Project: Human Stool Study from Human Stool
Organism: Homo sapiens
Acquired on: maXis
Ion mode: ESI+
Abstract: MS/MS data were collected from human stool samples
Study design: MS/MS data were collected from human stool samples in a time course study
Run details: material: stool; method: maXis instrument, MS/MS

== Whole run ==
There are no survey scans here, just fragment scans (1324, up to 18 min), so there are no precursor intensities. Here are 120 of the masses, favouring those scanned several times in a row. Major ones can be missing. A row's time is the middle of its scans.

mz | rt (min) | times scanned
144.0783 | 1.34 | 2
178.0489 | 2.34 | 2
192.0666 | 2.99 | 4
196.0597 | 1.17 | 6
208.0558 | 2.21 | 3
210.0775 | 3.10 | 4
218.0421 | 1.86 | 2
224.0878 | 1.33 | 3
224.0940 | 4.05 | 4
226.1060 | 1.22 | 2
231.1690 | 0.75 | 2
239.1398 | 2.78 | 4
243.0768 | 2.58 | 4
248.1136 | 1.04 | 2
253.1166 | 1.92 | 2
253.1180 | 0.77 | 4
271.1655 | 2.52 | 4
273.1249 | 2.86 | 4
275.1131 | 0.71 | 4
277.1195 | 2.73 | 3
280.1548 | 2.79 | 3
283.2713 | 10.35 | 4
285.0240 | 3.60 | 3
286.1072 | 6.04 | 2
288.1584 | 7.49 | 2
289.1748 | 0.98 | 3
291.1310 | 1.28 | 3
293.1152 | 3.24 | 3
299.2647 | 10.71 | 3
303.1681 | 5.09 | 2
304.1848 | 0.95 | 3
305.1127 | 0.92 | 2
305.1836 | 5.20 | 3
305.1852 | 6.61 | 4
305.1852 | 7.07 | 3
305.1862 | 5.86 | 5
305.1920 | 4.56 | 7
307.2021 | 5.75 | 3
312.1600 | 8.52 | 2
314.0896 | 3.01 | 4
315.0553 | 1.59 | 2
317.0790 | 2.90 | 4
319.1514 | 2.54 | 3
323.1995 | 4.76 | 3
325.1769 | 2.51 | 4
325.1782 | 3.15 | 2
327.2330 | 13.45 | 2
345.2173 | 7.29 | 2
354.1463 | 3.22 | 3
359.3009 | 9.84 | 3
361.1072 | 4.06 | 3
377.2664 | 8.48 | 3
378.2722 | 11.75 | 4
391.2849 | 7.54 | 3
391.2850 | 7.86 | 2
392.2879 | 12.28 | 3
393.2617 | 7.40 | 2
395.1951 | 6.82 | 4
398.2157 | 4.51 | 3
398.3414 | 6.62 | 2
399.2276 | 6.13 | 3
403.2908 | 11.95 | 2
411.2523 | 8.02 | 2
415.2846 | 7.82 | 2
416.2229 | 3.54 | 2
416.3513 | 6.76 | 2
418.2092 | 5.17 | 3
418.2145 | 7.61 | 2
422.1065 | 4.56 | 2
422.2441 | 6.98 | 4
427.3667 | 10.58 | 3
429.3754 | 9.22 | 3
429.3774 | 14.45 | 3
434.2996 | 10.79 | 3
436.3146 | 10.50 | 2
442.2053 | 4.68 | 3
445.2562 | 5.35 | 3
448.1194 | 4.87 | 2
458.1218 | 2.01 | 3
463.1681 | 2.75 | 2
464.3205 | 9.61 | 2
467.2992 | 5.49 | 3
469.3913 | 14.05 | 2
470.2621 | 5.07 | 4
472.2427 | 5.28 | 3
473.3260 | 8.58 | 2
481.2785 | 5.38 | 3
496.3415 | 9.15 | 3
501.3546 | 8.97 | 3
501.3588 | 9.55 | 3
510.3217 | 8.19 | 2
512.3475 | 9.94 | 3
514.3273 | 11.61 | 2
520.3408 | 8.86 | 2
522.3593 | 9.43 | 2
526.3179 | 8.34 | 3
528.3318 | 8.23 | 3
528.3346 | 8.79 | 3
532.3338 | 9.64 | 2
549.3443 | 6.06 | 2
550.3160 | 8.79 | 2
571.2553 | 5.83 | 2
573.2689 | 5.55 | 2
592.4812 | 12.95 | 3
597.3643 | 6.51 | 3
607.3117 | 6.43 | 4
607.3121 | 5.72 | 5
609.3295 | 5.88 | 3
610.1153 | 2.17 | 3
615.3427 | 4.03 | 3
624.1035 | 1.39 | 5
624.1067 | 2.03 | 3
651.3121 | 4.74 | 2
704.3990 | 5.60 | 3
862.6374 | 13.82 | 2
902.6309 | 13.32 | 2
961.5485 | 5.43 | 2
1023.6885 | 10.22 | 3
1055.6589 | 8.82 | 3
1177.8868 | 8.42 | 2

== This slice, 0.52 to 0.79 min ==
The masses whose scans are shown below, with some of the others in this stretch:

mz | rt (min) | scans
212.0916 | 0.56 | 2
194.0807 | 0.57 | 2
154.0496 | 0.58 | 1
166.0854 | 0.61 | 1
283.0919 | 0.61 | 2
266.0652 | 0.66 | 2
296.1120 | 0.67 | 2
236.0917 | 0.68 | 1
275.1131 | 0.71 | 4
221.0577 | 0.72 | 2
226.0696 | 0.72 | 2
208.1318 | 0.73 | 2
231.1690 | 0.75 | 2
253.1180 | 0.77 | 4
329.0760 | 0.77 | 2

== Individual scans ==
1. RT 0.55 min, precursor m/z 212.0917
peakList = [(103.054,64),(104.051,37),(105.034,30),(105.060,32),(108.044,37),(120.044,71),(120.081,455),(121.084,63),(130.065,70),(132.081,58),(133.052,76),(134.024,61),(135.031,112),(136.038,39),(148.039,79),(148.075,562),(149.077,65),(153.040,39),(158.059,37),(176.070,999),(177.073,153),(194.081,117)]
Likely formula C10H13NO4 ([M+H]+, ion C10H14NO4+). Estimated probability 1.00. Likely class: Benzene and substituted derivatives.
Structure candidates for C10H13NO4 [M+H]+, most likely first:
- CC(O)CNc1cc(C(=O)O)ccc1O: 17%
- CC(O)CNc1c(O)cccc1C(=O)O: 10%
- CC(O)CNc1ccc(O)c(C(=O)O)c1 (in silico): 7%
- none of these: 66%
Peak assignments:
- 194.081 C10H12NO3+
- 176.070 C10H10NO2+
- 148.075 C9H10NO+
- 148.039 C8H6NO2+
- 134.024 C7H4NO2+
- 132.081 C9H10N+
- 130.065 C9H8N+
- 120.081 C8H10N+
- 120.044 C7H6NO+
- 103.054 C8H7+

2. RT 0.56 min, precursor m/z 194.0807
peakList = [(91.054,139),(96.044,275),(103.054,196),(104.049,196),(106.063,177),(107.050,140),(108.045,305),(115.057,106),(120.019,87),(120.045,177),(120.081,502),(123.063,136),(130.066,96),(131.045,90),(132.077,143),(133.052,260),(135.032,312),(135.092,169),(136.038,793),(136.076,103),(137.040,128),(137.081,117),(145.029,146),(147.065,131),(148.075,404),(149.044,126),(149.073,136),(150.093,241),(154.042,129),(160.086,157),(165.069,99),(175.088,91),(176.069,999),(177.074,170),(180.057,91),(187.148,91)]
Comes out with scan 1, and together they fit one molecule, C10H13NO4, as [M+H]+ there and [M+H-H2O]+ here. The ion is then C10H12NO3+.
Structure candidates for C10H11NO3 [M+H]+, most likely first:
- prop-2-enyl 5-amino-2-hydroxybenzoate, C=CCOC(=O)c1cc(N)ccc1O: 45%
- 4-amino-2-cyclopropyloxybenzoic acid, Nc1ccc(C(=O)O)c(OC2CC2)c1: 14%
- 5-amino-2-cyclopropyloxybenzoic acid, Nc1ccc(OC2CC2)c(C(=O)O)c1: 4%
- none of these: 37%
Peak assignments:
- 176.069 C10H10NO2+
- 148.075 C9H10NO+
- 145.029 C9H5O2+
- 136.076 C8H10NO+
- 136.038 C7H6NO2+
- 130.066 C9H8N+
- 120.081 C8H10N+
- 120.045 C7H6NO+
- 108.045 C6H6NO+
- 107.050 C7H7O+
- 104.049 C7H6N+
- 103.054 C8H7+
- 96.044 C5H6NO+
- 91.054 C7H7+

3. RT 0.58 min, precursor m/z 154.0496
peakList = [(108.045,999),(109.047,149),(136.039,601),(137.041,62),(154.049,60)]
Composition C7H8NO3+; not identified further. Estimated probability 1.00.
Peak assignments:
- 154.049 precursor
- 136.039 C7H6NO2+
- 108.045 C6H6NO+

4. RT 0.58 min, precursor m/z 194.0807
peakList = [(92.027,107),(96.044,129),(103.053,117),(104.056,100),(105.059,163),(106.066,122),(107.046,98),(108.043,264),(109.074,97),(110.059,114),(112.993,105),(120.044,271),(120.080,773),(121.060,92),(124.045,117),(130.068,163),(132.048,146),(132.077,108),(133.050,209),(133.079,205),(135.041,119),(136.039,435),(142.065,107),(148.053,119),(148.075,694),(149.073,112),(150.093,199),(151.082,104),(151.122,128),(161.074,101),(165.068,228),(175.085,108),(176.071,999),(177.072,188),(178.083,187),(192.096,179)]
Comes out with scan 1, and together they fit one molecule, C10H13NO4, as [M+H]+ there and [M+H-H2O]+ here. That would make the ion C10H12NO3+.
Peak assignments:
- 176.071 C10H10NO2+
- 148.075 C9H10NO+
- 136.039 C7H6NO2+
- 120.080 C8H10N+
- 120.044 C7H6NO+
- 110.059 C6H8NO+
- 108.043 C6H6NO+
- 106.066 C7H8N+
- 103.053 C8H7+
- 96.044 C5H6NO+

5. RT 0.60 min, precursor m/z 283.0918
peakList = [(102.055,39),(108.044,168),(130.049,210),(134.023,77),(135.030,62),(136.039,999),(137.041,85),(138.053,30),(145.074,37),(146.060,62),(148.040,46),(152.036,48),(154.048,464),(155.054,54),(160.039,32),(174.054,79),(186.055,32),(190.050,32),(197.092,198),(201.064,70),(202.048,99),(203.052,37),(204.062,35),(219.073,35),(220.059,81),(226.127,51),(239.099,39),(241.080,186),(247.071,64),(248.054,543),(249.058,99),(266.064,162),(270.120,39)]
[M+H]+ of C12H14N2O6; best candidate, uncertain: NC(CCC(=O)Nc1ccc(O)c(C(=O)O)c1)C(=O)O. Estimated probability 0.53. Likely class: Carboxylic acids and derivatives.
Structure candidates for C12H14N2O6 [M+H]+, most likely first:
- NC(CCC(=O)Nc1ccc(O)c(C(=O)O)c1)C(=O)O: 53%
- Nc1ccc(O)c(C(=O)O)c1C(=O)CCC(N)C(=O)O: 4%
- none of these: 43%
Peak assignments:
- 266.064 C12H12NO6+
- 248.054 C12H10NO5+
- 247.071 C12H11N2O4+
- 241.080 C10H13N2O5+
- 220.059 C11H10NO4+
- 202.048 C11H8NO3+
- 201.064 C11H9N2O2+
- 197.092 C9H13N2O3+
- 174.054 C10H8NO2+
- 154.048 C7H8NO3+
- 148.040 C8H6NO2+
- 146.060 C9H8NO+
- 136.039 C7H6NO2+
- 135.030 C4H7O5+
- 134.023 C7H4NO2+
- 130.049 C5H8NO3+
- 108.044 C6H6NO+

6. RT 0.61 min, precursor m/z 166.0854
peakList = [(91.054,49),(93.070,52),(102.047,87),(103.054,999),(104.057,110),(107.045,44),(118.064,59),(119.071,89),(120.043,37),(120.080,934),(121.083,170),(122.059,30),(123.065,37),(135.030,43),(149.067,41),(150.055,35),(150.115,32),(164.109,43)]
Likely Phenylalanine, NC(Cc1ccccc1)C(=O)O (C9H11NO2, [M+H]+). Estimated probability 0.89.
Structure candidates for C9H11NO2 [M+H]+, most likely first:
- Phenylalanine, NC(Cc1ccccc1)C(=O)O: 89%
- none of these: 11%
Peak assignments:
- 120.080 C8H10N+ phenylalanine immonium
- 118.064 C8H8N+
- 103.054 C8H7+
- 93.070 C7H9+ (piece *Cc1ccccc1)
- 91.054 C7H7+ benzyl/tropylium

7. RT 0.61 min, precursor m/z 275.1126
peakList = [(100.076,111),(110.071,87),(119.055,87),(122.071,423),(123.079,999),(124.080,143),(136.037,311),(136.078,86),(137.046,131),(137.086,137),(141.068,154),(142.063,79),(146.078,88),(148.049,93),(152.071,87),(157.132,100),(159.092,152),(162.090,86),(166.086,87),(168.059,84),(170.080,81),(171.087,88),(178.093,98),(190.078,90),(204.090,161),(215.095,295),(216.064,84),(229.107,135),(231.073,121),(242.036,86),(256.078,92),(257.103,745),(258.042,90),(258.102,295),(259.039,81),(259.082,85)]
Likely formula C13H14N4O3 ([M+H]+, ion C13H15N4O3+). Estimated probability 0.92. Likely class: Benzene and substituted derivatives. This scan alone may not settle the call.
Peak assignments:
- 259.082 C12H11N4O3+
- 257.103 C13H13N4O2+
- 229.107 C12H13N4O+
- 171.087 C6H11N4O2+
- 170.080 C8H12NO3+
- 166.086 C9H12NO2+
- 162.090 C10H12NO+
- 159.092 C10H11N2+
- 152.071 C8H10NO2+
- 148.049 C7H6N3O+
- 141.068 C11H9+
- 137.046 C5H5N4O+
- 122.071 C6H8N3+
- 110.071 C5H8N3+
- 100.076 C5H10NO+

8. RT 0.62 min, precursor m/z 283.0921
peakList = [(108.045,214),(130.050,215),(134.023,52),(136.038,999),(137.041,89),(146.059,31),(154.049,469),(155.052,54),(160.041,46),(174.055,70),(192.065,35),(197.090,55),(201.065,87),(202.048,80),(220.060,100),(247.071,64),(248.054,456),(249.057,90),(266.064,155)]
[M+H]+ of C12H14N2O6; best candidate, uncertain: NC(CCC(=O)Nc1ccc(O)c(C(=O)O)c1)C(=O)O. Estimated probability 0.54. Likely class: Carboxylic acids and derivatives.
Structure candidates for C12H14N2O6 [M+H]+, most likely first:
- NC(CCC(=O)Nc1ccc(O)c(C(=O)O)c1)C(=O)O: 54%
- Nc1ccc(O)c(C(=O)O)c1C(=O)CCC(N)C(=O)O: 4%
- none of these: 42%
Peak assignments:
- 266.064 C12H12NO6+
- 248.054 C12H10NO5+
- 247.071 C12H11N2O4+
- 220.060 C11H10NO4+
- 202.048 C11H8NO3+
- 201.065 C11H9N2O2+
- 197.090 C9H13N2O3+
- 174.055 C10H8NO2+
- 154.049 C7H8NO3+
- 136.038 C7H6NO2+
- 134.023 C7H4NO2+
- 130.050 C5H8NO3+
- 108.045 C6H6NO+

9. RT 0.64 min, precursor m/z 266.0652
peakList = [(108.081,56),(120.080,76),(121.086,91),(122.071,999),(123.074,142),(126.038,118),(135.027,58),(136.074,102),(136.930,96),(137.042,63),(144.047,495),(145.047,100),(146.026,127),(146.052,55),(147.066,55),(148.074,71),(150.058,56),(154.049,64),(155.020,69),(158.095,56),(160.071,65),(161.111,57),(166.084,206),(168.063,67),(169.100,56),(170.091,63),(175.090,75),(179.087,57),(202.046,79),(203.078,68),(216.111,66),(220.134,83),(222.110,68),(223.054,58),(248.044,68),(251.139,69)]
Comes out with scan 5, and together they fit one molecule, C12H14N2O6, as [M+H]+ there and [M+H-NH3]+ here. So this ion is probably C12H12NO6+.

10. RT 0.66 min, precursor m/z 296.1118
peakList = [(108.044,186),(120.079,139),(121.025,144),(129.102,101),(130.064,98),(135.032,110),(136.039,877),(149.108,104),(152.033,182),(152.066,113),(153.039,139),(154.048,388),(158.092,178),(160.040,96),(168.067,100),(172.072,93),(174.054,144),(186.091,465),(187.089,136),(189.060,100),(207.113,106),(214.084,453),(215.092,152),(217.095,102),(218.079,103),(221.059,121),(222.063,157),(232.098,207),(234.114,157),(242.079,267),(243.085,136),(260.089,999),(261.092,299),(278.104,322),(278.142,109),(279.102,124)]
Likely formula C14H17NO6 ([M+H]+, ion C14H18NO6+). Estimated probability 0.72.
Peak assignments:
- 260.089 C14H14NO4+
- 243.085 C11H15O6+
- 242.079 C14H12NO3+
- 234.114 C13H16NO3+
- 232.098 C13H14NO3+
- 218.079 C12H12NO3+
- 215.092 C10H15O5+
- 186.091 C12H12NO+
- 174.054 C10H8NO2+
- 160.040 C9H6NO2+
- 153.039 C4H9O6+
- 152.033 C7H6NO3+
- 136.039 C7H6NO2+
- 130.064 C9H8N+
- 108.044 C6H6NO+

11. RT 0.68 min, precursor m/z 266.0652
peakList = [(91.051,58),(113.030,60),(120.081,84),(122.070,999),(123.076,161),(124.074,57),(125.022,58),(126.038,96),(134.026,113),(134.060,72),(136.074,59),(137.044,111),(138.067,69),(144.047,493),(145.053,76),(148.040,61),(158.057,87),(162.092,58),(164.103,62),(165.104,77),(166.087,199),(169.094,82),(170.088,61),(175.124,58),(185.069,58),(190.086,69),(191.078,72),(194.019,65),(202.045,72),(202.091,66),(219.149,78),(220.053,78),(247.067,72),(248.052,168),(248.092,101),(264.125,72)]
Appears at about the same time as scan 5, and together they fit one molecule, C12H14N2O6, as [M+H]+ there and [M+H-NH3]+ here. The ion is then C12H12NO6+.

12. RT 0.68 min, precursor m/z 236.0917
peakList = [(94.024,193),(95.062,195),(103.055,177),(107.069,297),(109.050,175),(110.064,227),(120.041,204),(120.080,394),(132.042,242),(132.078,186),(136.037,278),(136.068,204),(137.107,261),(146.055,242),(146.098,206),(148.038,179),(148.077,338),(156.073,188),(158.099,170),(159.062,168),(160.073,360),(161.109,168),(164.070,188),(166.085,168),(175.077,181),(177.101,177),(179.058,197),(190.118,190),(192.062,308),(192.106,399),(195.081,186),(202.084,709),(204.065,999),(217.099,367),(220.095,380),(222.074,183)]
Best ion formula, uncertain: C12H14NO4+. Much of the strong signal is not assigned to this ion.

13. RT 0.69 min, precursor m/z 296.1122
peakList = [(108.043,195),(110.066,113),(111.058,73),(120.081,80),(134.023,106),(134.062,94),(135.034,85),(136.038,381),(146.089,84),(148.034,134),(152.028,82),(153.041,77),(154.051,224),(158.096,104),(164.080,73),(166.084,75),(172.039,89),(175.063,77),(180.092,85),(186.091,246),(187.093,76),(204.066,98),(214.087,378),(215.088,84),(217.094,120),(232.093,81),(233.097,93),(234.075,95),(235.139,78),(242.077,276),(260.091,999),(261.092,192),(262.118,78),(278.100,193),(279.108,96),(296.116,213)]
Likely formula C14H17NO6 ([M+H]+, ion C14H18NO6+). Estimated probability 0.73.
Peak assignments:
- 278.100 C14H16NO5+
- 260.091 C14H14NO4+
- 234.075 C12H12NO4+
- 214.087 C13H12NO2+
- 204.066 C11H10NO3+
- 186.091 C12H12NO+
- 158.096 C11H12N+
- 136.038 C7H6NO2+
- 134.023 C7H4NO2+
- 120.081 C8H10N+
- 108.043 C6H6NO+

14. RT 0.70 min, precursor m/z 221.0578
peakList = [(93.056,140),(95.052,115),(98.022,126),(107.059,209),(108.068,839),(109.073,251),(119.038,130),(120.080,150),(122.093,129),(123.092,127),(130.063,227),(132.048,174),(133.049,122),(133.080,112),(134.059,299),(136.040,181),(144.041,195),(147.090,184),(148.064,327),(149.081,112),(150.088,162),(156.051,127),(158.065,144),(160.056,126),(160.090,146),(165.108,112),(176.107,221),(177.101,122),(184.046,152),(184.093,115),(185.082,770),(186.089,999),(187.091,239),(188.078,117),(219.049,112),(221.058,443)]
Best ion formula, uncertain: C10H10ClN4+. This scan alone may not settle the call.

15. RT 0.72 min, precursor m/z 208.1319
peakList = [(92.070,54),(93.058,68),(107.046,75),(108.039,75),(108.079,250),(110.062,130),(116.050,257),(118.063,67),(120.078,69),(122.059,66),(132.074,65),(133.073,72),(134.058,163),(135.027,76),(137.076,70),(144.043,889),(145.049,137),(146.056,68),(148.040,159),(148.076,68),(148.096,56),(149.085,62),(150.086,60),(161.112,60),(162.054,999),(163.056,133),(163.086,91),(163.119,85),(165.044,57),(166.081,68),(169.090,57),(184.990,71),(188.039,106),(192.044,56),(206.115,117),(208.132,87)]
Best ion formula, uncertain: C12H18NO2+. This scan alone may not settle the call. Much of the strong signal is not assigned to this ion.

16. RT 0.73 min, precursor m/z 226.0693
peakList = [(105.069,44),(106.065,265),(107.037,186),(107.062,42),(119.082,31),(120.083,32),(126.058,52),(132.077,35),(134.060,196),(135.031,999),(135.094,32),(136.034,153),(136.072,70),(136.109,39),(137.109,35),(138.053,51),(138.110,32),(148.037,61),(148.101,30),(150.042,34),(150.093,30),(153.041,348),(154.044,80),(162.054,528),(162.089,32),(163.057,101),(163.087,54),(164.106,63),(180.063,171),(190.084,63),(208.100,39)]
Likely formula C10H11NO5 ([M+H]+, ion C10H12NO5+). Estimated probability 0.96. Likely class: Carboxylic acids and derivatives.
Structure candidates for C10H11NO5 [M+H]+, most likely first:
- CC(Nc1c(O)cccc1C(=O)O)C(=O)O: 18%
- CC(Nc1cc(C(=O)O)ccc1O)C(=O)O: 8%
- 5-[[(1S)-1-carboxyethyl]amino]-2-hydroxybenzoic acid, CC(Nc1ccc(O)c(C(=O)O)c1)C(=O)O: 5%
- none of these: 69%
Peak assignments:
- 162.054 C9H8NO2+
- 138.053 C7H8NO2+
- 134.060 C8H8NO+
- 106.065 C7H8N+
- 105.069 C8H9+

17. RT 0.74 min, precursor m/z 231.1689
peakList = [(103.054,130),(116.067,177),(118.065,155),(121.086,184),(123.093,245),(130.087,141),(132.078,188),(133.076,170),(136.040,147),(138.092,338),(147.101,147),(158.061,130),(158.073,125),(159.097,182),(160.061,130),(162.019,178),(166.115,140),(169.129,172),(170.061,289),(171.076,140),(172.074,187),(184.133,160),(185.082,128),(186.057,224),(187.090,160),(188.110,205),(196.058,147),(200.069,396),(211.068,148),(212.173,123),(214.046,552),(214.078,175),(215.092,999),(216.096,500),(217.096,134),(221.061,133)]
Best ion formula, uncertain: C11H23N2O3+. This scan alone may not settle the call. Much of the strong signal is not assigned to this ion.

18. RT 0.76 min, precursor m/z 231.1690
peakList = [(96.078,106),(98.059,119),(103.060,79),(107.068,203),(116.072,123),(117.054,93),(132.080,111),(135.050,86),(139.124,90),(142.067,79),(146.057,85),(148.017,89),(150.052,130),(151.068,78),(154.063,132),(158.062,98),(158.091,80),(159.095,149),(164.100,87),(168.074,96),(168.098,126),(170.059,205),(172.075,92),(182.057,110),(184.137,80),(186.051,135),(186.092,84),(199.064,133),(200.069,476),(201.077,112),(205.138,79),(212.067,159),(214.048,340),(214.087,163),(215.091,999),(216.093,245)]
Best ion formula, uncertain: C11H23N2O3+. This scan alone may not settle the call. Much of the strong signal is not assigned to this ion.

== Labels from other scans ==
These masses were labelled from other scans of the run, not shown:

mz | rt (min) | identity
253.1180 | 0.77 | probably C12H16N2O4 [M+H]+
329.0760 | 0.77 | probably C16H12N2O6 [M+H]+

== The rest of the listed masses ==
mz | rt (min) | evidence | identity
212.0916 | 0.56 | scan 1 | probably C10H13NO4 [M+H]+
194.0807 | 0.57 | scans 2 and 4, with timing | probably [M+H-H2O]+ of the molecule that gives 212.0916 (C10H13NO4)
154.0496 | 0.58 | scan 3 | C7H8NO3+
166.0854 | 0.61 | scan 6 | likely Phenylalanine, C9H11NO2 [M+H]+
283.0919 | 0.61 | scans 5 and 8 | tentatively NC(CCC(=O)Nc1ccc(O)c(C(=O)O)c1)C(=O)O, C12H14N2O6 [M+H]+
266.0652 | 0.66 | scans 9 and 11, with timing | probably [M+H-NH3]+ of the molecule that gives 283.0919 (tentatively NC(CCC(=O)Nc1ccc(O)c(C(=O)O)c1)C(=O)O)
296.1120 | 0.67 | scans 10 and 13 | probably C14H17NO6 [M+H]+
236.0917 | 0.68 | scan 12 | tentatively C12H14NO4+ (the spectrum may be mixed)
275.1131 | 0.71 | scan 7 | probably C13H14N4O3 [M+H]+
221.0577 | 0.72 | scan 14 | tentatively C10H10ClN4+
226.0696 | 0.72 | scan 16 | probably C10H11NO5 [M+H]+
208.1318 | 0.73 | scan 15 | tentatively C12H18NO2+ (the spectrum may be mixed)
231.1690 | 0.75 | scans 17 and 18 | tentatively C11H23N2O3+ (the spectrum may be mixed)

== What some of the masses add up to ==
- At 0.56 min, 2 masses probably come from one molecule, C10H13NO4: 212.0916 [M+H]+ and 194.0807 [M+H-H2O]+.
- At 0.61 min, 2 masses probably come from one molecule, tentatively NC(CCC(=O)Nc1ccc(O)c(C(=O)O)c1)C(=O)O (C12H14N2O6): 283.0919 [M+H]+ and 266.0652 [M+H-NH3]+.